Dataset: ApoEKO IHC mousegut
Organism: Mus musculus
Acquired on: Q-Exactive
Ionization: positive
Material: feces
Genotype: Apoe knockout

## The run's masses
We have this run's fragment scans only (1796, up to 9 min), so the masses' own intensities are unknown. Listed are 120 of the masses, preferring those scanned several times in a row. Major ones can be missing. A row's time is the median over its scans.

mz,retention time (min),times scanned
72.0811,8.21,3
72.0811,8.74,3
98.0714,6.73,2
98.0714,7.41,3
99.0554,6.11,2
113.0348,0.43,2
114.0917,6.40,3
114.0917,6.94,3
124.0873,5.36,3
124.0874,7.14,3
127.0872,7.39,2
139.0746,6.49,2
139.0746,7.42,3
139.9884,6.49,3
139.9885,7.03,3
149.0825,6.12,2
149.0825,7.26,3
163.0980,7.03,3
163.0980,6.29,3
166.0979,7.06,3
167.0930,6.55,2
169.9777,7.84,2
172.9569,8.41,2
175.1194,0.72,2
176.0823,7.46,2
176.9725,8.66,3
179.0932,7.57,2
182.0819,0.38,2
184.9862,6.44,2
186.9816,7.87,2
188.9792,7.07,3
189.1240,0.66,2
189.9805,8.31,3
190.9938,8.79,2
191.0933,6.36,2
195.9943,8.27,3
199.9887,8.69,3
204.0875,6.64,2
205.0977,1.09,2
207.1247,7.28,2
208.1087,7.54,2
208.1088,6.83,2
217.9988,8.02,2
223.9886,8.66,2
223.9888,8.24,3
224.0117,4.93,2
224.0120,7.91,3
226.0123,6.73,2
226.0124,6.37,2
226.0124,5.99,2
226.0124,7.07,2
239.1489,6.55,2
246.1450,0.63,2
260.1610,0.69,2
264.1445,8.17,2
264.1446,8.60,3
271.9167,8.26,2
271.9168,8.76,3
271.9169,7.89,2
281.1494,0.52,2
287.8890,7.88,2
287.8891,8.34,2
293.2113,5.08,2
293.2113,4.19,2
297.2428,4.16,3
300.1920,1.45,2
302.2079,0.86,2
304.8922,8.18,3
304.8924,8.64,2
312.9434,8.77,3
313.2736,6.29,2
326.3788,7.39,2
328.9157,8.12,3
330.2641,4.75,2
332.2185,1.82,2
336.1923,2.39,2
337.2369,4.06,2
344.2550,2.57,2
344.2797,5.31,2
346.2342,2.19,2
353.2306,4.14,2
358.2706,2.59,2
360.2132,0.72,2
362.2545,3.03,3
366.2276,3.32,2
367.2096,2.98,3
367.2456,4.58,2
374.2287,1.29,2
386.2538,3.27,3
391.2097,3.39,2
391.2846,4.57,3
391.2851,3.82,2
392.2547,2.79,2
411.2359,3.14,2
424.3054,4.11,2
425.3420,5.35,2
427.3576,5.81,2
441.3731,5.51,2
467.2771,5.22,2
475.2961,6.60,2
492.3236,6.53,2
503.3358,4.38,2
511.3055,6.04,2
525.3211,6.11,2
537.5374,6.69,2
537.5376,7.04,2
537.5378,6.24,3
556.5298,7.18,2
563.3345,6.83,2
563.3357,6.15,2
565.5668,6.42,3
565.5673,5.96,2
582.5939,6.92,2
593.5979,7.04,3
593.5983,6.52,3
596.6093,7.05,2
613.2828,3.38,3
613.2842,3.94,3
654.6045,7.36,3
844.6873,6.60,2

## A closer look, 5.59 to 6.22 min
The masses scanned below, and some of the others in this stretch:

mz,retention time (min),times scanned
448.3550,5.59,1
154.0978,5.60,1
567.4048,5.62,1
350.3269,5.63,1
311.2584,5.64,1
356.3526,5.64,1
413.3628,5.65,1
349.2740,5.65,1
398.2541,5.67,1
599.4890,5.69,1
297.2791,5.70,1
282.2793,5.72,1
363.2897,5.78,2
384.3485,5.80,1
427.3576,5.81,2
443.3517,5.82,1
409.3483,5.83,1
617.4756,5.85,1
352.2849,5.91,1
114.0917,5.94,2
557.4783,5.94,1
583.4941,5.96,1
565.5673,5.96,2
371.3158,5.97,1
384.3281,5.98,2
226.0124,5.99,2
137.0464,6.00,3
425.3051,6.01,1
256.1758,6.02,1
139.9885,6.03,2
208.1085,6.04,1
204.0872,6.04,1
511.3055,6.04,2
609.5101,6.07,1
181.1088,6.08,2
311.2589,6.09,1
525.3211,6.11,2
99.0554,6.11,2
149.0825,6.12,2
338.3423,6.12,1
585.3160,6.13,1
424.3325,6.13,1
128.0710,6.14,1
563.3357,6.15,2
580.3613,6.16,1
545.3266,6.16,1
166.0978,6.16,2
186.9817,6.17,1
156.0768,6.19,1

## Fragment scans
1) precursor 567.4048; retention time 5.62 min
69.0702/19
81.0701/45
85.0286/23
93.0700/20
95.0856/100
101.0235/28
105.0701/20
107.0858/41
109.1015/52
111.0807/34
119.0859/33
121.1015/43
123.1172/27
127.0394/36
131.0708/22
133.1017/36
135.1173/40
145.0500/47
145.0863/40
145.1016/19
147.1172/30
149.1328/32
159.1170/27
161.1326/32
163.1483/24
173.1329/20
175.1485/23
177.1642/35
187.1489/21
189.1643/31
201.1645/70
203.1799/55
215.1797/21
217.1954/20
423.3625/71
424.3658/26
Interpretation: Composition C36H55O5+; not identified further. (p = 0.97). Class: Prenol lipids.
Assigned peaks:
- 69.0702 = C5H9+
- 81.0701 = C6H9+
- 85.0286 = C4H5O2+
- 93.0700 = C7H9+
- 95.0856 = C7H11+
- 101.0235 = C4H5O3+
- 105.0701 = C8H9+
- 107.0858 = C8H11+
- 109.1015 = C8H13+
- 111.0807 = C7H11O+
- 119.0859 = C9H11+
- 121.1015 = C9H13+
- 123.1172 = C9H15+
- 127.0394 = C6H7O3+
- 131.0708 = C6H11O3+
- 133.1017 = C10H13+
- 135.1173 = C10H15+
- 145.0500 = C6H9O4+
- 145.0863 = C7H13O3+
- 145.1016 = C11H13+
- 147.1172 = C11H15+
- 149.1328 = C11H17+
- 159.1170 = C12H15+
- 161.1326 = C12H17+
- 163.1483 = C12H19+
- 173.1329 = C13H17+
- 175.1485 = C13H19+
- 177.1642 = C13H21+
- 187.1489 = C14H19+
- 189.1643 = C14H21+
- 201.1645 = C15H21+
- 203.1799 = C15H23+
- 215.1797 = C16H23+
- 217.1954 = C16H25+
- 423.3625 = C30H47O+

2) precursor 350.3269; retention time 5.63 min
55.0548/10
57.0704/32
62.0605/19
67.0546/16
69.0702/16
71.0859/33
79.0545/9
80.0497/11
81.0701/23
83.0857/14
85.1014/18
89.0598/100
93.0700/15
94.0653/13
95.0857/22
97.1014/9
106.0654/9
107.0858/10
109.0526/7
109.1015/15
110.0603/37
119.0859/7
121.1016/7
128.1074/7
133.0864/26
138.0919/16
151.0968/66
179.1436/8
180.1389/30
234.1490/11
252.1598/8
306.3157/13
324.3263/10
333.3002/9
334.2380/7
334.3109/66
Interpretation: Ion C19H44NO4+, likely [M+NH4]+ of C19H40O4; structure open. (p = 0.94). Class: Organooxygen compounds.
Assigned peaks:
- 55.0548 = C4H7+
- 57.0704 = C4H9+
- 67.0546 = C5H7+
- 69.0702 = C5H9+
- 71.0859 = C5H11+
- 79.0545 = C6H7+
- 81.0701 = C6H9+
- 83.0857 = C6H11+
- 85.1014 = C6H13+
- 93.0700 = C7H9+
- 95.0857 = C7H11+
- 97.1014 = C7H13+
- 107.0858 = C8H11+
- 109.1015 = C8H13+
- 119.0859 = C9H11+
- 121.1016 = C9H13+
- 151.0968 = C6H15O4+
- 179.1436 = C12H19O+
- 333.3002 = C19H41O4+
Candidates for C19H40O4 [M+NH4]+, with the chance of each:
- 2-[2-(2-tridecoxyethoxy)ethoxy]ethanol, CCCCCCCCCCCCCOCCOCCOCCO 0.44
- other 0.56

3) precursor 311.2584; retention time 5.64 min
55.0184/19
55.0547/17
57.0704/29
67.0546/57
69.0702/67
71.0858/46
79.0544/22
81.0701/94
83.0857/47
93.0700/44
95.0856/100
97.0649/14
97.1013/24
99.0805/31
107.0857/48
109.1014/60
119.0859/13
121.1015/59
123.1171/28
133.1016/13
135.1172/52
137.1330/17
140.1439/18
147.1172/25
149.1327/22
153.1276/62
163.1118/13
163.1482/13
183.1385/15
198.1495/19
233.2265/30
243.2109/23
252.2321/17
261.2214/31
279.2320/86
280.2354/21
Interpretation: Composition C19H35O3+; not identified further. (p = 1.00). Class: Fatty Acyls.
Assigned peaks:
- 55.0184 = C3H3O+
- 55.0547 = C4H7+
- 57.0704 = C4H9+
- 67.0546 = C5H7+
- 69.0702 = C5H9+
- 71.0858 = C5H11+
- 79.0544 = C6H7+
- 81.0701 = C6H9+
- 83.0857 = C6H11+
- 93.0700 = C7H9+
- 95.0856 = C7H11+
- 97.0649 = C6H9O+
- 97.1013 = C7H13+
- 99.0805 = C6H11O+
- 107.0857 = C8H11+
- 109.1014 = C8H13+
- 119.0859 = C9H11+
- 121.1015 = C9H13+
- 123.1171 = C9H15+
- 133.1016 = C10H13+
- 135.1172 = C10H15+
- 137.1330 = C10H17+
- 147.1172 = C11H15+
- 149.1327 = C11H17+
- 153.1276 = C10H17O+
- 163.1118 = C11H15O+
- 163.1482 = C12H19+
- 183.1385 = C11H19O2+
- 233.2265 = C17H29+
- 243.2109 = C18H27+
- 261.2214 = C18H29O+
- 279.2320 = C18H31O2+

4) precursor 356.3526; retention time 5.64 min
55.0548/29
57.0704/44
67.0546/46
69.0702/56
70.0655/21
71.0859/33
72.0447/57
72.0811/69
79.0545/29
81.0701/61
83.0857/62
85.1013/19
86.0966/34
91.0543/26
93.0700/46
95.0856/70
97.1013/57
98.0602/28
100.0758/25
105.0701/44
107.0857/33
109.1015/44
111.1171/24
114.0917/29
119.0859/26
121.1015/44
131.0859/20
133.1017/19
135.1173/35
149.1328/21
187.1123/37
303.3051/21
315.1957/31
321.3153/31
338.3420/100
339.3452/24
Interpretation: Composition C22H46NO2+; not identified further. (p = 0.94).
Assigned peaks:
- 55.0548 = C4H7+
- 57.0704 = C4H9+
- 67.0546 = C5H7+
- 69.0702 = C5H9+
- 70.0655 = C4H8N+
- 71.0859 = C5H11+
- 72.0447 = C3H6NO+
- 72.0811 = C4H10N+
- 79.0545 = C6H7+
- 81.0701 = C6H9+
- 83.0857 = C6H11+
- 85.1013 = C6H13+
- 86.0966 = C5H12N+
- 91.0543 = C7H7+
- 93.0700 = C7H9+
- 95.0856 = C7H11+
- 97.1013 = C7H13+
- 98.0602 = C5H8NO+
- 100.0758 = C5H10NO+
- 105.0701 = C8H9+
- 107.0857 = C8H11+
- 109.1015 = C8H13+
- 111.1171 = C8H15+
- 114.0917 = C6H12NO+
- 119.0859 = C9H11+
- 121.1015 = C9H13+
- 133.1017 = C10H13+
- 135.1173 = C10H15+
- 149.1328 = C11H17+
- 303.3051 = C22H39+
- 321.3153 = C22H41O+
- 338.3420 = C22H44NO+

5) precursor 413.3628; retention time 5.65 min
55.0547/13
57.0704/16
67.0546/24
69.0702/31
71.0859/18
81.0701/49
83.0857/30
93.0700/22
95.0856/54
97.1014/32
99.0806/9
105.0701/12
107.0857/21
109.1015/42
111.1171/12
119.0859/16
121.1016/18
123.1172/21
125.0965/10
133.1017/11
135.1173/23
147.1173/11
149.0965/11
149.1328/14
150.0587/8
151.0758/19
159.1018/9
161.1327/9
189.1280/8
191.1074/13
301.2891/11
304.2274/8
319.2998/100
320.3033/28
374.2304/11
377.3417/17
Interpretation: Ion C25H49O4+, likely [M+H]+ of C25H48O4; structure open. (p = 0.92).
Assigned peaks:
- 55.0547 = C4H7+
- 57.0704 = C4H9+
- 67.0546 = C5H7+
- 69.0702 = C5H9+
- 71.0859 = C5H11+
- 81.0701 = C6H9+
- 83.0857 = C6H11+
- 93.0700 = C7H9+
- 95.0856 = C7H11+
- 97.1014 = C7H13+
- 99.0806 = C6H11O+
- 105.0701 = C8H9+
- 107.0857 = C8H11+
- 109.1015 = C8H13+
- 111.1171 = C8H15+
- 119.0859 = C9H11+
- 121.1016 = C9H13+
- 123.1172 = C9H15+
- 125.0965 = C8H13O+
- 133.1017 = C10H13+
- 135.1173 = C10H15+
- 147.1173 = C11H15+
- 149.0965 = C10H13O+
- 149.1328 = C11H17+
- 151.0758 = C9H11O2+
- 159.1018 = C8H15O3+
- 161.1327 = C12H17+
- 189.1280 = C13H17O+
- 301.2891 = C22H37+
- 319.2998 = C22H39O+
- 377.3417 = C25H45O2+

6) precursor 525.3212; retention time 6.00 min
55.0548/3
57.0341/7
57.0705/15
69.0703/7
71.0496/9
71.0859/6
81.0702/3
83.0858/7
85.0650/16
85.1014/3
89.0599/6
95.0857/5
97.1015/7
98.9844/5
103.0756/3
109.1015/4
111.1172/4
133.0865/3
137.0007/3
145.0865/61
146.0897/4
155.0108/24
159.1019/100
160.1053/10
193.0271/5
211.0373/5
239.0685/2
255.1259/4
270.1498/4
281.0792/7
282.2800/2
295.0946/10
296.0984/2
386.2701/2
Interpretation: Ion formula probably C25H50O9P+.
Assigned peaks:
- 57.0341 = C3H5O+
- 57.0705 = C4H9+
- 69.0703 = C5H9+
- 71.0496 = C4H7O+
- 71.0859 = C5H11+
- 83.0858 = C6H11+
- 85.0650 = C5H9O+
- 89.0599 = C4H9O2+
- 95.0857 = C7H11+
- 97.1015 = C7H13+
- 98.9844 = H4O4P+
- 109.1015 = C8H13+
- 145.0865 = C7H13O3+
- 155.0108 = C3H8O5P+
- 159.1019 = C8H15O3+
- 193.0271 = C6H10O5P+
- 211.0373 = C6H12O6P+
- 281.0792 = C10H18O7P+
- 295.0946 = C11H20O7P+

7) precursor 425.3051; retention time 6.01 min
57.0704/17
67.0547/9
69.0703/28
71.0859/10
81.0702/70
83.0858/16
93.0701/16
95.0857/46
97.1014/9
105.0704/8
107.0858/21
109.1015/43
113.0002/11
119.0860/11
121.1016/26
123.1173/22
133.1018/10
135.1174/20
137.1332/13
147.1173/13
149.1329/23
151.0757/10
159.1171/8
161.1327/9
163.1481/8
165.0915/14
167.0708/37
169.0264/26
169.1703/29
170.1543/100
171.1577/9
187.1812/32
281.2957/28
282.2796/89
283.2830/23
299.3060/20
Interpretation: Ion C28H41O3+, likely [M+H]+ of C28H40O3; structure open. (p = 0.81). Class: Prenol lipids. A better scan would help confirm this.
Assigned peaks:
- 57.0704 = C4H9+
- 67.0547 = C5H7+
- 69.0703 = C5H9+
- 71.0859 = C5H11+
- 81.0702 = C6H9+
- 83.0858 = C6H11+
- 93.0701 = C7H9+
- 95.0857 = C7H11+
- 97.1014 = C7H13+
- 105.0704 = C8H9+
- 107.0858 = C8H11+
- 109.1015 = C8H13+
- 119.0860 = C9H11+
- 121.1016 = C9H13+
- 123.1173 = C9H15+
- 133.1018 = C10H13+
- 135.1174 = C10H15+
- 137.1332 = C10H17+
- 147.1173 = C11H15+
- 149.1329 = C11H17+
- 151.0757 = C9H11O2+
- 159.1171 = C12H15+
- 161.1327 = C12H17+
- 163.1481 = C12H19+
- 165.0915 = C10H13O2+
- 167.0708 = C9H11O3+
Candidates for C28H40O3 [M+H]+, with the chance of each:
- COC1=CC(=O)C(C)=C(CC=C(C)CCC=C(C)CCC=C(C)CCC=C(C)C)C1=O 0.36
- COC1=CC(=O)C(CC=C(C)CCC=C(C)CCC=C(C)CCC=C(C)C)=C(C)C1=O (in silico) 0.03
- other 0.61

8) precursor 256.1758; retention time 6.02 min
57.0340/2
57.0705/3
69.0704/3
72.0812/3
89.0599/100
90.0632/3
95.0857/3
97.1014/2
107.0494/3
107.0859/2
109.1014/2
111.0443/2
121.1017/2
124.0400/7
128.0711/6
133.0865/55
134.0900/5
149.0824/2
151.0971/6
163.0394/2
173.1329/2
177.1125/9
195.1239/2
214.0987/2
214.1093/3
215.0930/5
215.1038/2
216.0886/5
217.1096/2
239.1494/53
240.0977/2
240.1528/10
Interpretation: [M+NH4]+ of C10H22O6, probably pentaethylene glycol, OCCOCCOCCOCCOCCO. (p = 0.87).
Assigned peaks:
- 89.0599 = C4H9O2+
- 133.0865 = C6H13O3+
- 151.0971 = C6H15O4+
- 177.1125 = C8H17O4+
- 239.1494 = C10H23O6+
Candidates for C10H22O6 [M+NH4]+, with the chance of each:
- pentaethylene glycol, OCCOCCOCCOCCOCCO 0.87
- other 0.13

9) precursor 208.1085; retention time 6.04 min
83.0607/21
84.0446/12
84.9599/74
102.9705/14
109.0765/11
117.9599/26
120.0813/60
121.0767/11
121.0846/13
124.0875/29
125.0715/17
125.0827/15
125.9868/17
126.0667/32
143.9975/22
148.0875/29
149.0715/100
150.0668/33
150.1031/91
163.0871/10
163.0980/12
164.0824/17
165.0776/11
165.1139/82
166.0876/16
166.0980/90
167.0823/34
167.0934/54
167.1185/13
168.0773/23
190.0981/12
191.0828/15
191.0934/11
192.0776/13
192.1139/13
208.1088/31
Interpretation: Ion formula probably C10H14N3O2+. This spectrum alone may not be enough to confirm it. (p = 0.83).
Assigned peaks:
- 83.0607 = C4H7N2+
- 84.0446 = C4H6NO+
- 109.0765 = C6H9N2+
- 120.0813 = C8H10N+
- 121.0767 = C7H9N2+
- 124.0875 = C6H10N3+
- 125.0715 = C6H9N2O+
- 126.0667 = C5H8N3O+
- 148.0875 = C8H10N3+
- 149.0715 = C8H9N2O+
- 150.0668 = C7H8N3O+
- 150.1031 = C8H12N3+
- 163.0871 = C9H11N2O+
- 164.0824 = C8H10N3O+
- 166.0876 = C9H12NO2+
- 166.0980 = C8H12N3O+
- 167.0823 = C8H11N2O2+
- 168.0773 = C7H10N3O2+
- 190.0981 = C10H12N3O+
- 191.0828 = C10H11N2O2+
- 192.0776 = C9H10N3O2+
- 208.1088 = C10H14N3O2+ (precursor)

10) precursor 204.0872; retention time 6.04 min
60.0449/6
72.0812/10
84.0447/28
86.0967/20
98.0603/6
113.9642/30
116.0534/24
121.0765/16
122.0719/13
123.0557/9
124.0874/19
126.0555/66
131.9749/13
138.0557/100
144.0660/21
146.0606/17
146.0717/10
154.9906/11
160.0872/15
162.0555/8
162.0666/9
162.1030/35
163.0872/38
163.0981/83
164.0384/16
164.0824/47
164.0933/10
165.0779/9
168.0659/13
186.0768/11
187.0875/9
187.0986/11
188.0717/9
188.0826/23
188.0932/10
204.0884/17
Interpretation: Tentatively N-acetylglucosamine, CC(=O)NC1C(O)OC(CO)C(O)C1O (C8H15NO6, [M+H-H2O]+).

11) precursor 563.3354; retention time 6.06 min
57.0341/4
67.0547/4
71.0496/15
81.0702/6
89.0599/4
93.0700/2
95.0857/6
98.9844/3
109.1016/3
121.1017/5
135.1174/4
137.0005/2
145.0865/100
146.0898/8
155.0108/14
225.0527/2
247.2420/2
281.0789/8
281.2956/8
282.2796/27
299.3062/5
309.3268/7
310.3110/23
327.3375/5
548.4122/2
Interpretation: Fragments with one fitting formula: 145.0865 C7H13O3+, 121.1017 C9H13+, 95.0857 C7H11+, 81.0702 C6H9+, 71.0496 C4H7O+.

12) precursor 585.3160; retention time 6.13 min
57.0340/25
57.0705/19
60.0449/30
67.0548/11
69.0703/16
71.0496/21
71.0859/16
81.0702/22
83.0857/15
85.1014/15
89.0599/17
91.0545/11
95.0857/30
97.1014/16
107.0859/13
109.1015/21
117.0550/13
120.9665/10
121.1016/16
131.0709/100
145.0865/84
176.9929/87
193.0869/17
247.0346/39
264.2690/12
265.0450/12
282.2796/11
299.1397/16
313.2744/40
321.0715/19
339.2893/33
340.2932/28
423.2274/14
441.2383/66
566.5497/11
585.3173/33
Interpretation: Ion formula probably C28H51NaO9P+. This ion alone may not settle the call. (p = 0.90).
Assigned peaks:
- 57.0340 = C3H5O+
- 57.0705 = C4H9+
- 67.0548 = C5H7+
- 69.0703 = C5H9+
- 71.0496 = C4H7O+
- 71.0859 = C5H11+
- 81.0702 = C6H9+
- 83.0857 = C6H11+
- 85.1014 = C6H13+
- 89.0599 = C4H9O2+
- 91.0545 = C7H7+
- 95.0857 = C7H11+
- 97.1014 = C7H13+
- 107.0859 = C8H11+
- 109.1015 = C8H13+
- 117.0550 = C5H9O3+
- 121.1016 = C9H13+
- 131.0709 = C6H11O3+
- 145.0865 = C7H13O3+
- 176.9929 = C3H7NaO5P+
- 193.0869 = C11H13O3+
- 247.0346 = C7H13NaO6P+
- 265.0450 = C7H15NaO7P+
- 299.1397 = C13H25NaO4P+
- 313.2744 = C19H37O3+
- 339.2893 = C21H39O3+
- 423.2274 = C21H37NaO5P+
- 441.2383 = C21H39NaO6P+
- 585.3173 = C28H51NaO9P+ (precursor)

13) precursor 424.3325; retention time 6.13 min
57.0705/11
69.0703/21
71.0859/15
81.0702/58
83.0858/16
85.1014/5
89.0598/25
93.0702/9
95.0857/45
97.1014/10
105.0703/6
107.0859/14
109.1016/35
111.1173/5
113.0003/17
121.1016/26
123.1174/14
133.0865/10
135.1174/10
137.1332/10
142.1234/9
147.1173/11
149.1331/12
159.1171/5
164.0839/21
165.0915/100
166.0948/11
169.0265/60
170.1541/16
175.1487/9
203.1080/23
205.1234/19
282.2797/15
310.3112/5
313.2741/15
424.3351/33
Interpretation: Fragments with one fitting formula: 170.1541 C10H20NO+, 159.1171 C12H15+, 149.1331 C11H17+, 147.1173 C11H15+, 142.1234 C8H16NO+, 137.1332 C10H17+, 135.1174 C10H15+, 133.0865 C6H13O3+, 123.1174 C9H15+, 121.1016 C9H13+, 111.1173 C8H15+, 109.1016 C8H13+, 107.0859 C8H11+, 105.0703 C8H9+, 97.1014 C7H13+, 95.0857 C7H11+, 93.0702 C7H9+, 89.0598 C4H9O2+, 85.1014 C6H13+, 83.0858 C6H11+, 81.0702 C6H9+, 71.0859 C5H11+, 69.0703 C5H9+, 57.0705 C4H9+.

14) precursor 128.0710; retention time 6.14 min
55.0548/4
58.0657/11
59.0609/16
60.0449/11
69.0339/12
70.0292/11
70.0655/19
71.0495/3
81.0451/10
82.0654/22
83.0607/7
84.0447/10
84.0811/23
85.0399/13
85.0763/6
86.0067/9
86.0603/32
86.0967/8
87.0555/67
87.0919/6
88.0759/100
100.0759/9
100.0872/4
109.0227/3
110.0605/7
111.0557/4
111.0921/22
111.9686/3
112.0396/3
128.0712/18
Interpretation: Ion formula probably C6H10NO2+. (p = 0.76).
Assigned peaks:
- 55.0548 = C4H7+
- 58.0657 = C3H8N+
- 60.0449 = C2H6NO+
- 69.0339 = C4H5O+
- 70.0292 = C3H4NO+
- 70.0655 = C4H8N+
- 82.0654 = C5H8N+
- 84.0447 = C4H6NO+
- 84.0811 = C5H10N+
- 86.0603 = C4H8NO+
- 100.0759 = C5H10NO+
- 110.0605 = C6H8NO+
- 128.0712 = C6H10NO2+ (precursor)

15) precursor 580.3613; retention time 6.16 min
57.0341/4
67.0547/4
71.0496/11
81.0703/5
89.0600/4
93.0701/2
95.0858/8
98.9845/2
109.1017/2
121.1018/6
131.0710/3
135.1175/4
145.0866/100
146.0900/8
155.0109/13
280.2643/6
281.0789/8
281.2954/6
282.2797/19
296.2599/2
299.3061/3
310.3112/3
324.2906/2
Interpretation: Tentatively the lipid PS O-22:1 (C28H54NO9P, [M+H]+). (p = 0.53).
Assigned peaks:
- 57.0341 = C3H5O+
- 71.0496 = C4H7O+
- 81.0703 = C6H9+
- 89.0600 = C4H9O2+
- 95.0858 = C7H11+
- 121.1018 = C9H13+
- 145.0866 = C7H13O3+
- 155.0109 = C3H8O5P+
- 280.2643 = C18H34NO+
- 281.0789 = C10H18O7P+
- 282.2797 = C18H36NO+

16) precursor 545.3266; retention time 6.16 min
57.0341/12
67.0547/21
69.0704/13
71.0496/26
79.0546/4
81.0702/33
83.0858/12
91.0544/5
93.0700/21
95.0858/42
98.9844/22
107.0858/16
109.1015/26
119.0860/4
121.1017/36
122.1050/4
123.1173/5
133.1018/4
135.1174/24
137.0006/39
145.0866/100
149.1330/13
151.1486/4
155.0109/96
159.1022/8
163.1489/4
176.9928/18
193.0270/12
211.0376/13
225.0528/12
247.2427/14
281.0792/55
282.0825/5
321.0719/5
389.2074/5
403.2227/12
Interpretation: Fragments with one fitting formula: 159.1022 C8H15O3+, 149.1330 C11H17+, 145.0866 C7H13O3+, 135.1174 C10H15+, 123.1173 C9H15+, 121.1017 C9H13+, 109.1015 C8H13+, 107.0858 C8H11+, 95.0858 C7H11+, 93.0700 C7H9+, 83.0858 C6H11+, 81.0702 C6H9+, 71.0496 C4H7O+, 69.0704 C5H9+, 67.0547 C5H7+, 57.0341 C3H5O+.

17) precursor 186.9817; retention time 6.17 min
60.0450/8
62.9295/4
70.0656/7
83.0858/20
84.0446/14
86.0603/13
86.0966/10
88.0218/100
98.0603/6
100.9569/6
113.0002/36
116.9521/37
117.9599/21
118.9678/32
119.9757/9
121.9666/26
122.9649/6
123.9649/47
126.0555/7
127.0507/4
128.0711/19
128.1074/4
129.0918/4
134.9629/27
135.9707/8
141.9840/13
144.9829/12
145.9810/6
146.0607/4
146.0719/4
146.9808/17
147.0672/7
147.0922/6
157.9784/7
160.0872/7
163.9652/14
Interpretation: No annotation.

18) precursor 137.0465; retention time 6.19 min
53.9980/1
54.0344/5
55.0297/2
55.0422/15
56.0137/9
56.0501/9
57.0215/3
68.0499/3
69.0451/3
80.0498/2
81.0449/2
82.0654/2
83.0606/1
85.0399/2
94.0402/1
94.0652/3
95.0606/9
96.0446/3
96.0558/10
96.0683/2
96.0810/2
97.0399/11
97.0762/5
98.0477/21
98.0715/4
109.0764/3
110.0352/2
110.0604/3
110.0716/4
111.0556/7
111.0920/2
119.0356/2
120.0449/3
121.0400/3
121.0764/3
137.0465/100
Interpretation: Ion C5H5N4O+, likely [M+H]+ of C5H4N4O; structure open.

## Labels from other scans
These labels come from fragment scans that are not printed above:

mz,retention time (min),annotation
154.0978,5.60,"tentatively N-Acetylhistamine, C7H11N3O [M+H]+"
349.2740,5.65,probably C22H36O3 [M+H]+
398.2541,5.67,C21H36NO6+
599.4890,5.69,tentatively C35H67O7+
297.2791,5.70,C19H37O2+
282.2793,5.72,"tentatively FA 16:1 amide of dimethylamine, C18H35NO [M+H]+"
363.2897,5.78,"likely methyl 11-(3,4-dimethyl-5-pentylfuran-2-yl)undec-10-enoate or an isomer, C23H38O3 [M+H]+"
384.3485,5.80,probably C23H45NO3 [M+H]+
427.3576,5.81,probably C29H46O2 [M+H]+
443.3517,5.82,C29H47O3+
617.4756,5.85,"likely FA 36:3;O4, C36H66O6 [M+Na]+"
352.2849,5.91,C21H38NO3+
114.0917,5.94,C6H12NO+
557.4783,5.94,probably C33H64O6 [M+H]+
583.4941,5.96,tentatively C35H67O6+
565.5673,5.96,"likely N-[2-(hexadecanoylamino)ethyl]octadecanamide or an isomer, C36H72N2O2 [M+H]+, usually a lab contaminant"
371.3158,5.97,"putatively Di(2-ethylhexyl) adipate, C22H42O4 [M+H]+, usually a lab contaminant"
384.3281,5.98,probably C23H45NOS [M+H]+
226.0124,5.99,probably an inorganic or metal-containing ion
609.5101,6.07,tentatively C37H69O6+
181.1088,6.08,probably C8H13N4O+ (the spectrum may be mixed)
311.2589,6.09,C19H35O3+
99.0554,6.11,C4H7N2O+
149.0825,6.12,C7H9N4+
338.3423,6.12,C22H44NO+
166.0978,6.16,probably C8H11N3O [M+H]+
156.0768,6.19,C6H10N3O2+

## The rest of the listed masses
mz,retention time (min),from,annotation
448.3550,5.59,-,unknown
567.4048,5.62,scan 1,C36H55O5+
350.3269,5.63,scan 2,probably C19H40O4 [M+NH4]+
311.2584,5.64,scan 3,C19H35O3+
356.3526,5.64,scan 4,C22H46NO2+
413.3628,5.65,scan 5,probably C25H48O4 [M+H]+
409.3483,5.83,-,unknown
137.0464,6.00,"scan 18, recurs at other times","probably C5H4N4O [M+H]+ (perhaps background, or a peak's tail)"
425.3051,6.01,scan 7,probably C28H40O3 [M+H]+
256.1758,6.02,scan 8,"likely pentaethylene glycol, C10H22O6 [M+NH4]+, usually a lab contaminant"
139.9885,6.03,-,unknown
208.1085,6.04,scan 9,tentatively C10H14N3O2+
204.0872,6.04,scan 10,"tentatively N-acetylglucosamine, C8H15NO6 [M+H-H2O]+"
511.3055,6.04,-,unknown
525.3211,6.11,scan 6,tentatively C25H50O9P+
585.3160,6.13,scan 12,tentatively C28H51NaO9P+
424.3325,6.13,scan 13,unknown
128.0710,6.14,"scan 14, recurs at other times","tentatively C6H10NO2+ (perhaps background, or a peak's tail)"
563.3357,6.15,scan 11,unknown
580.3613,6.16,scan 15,"tentatively PS O-22:1, C28H54NO9P [M+H]+"
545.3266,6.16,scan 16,unknown
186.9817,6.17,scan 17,unknown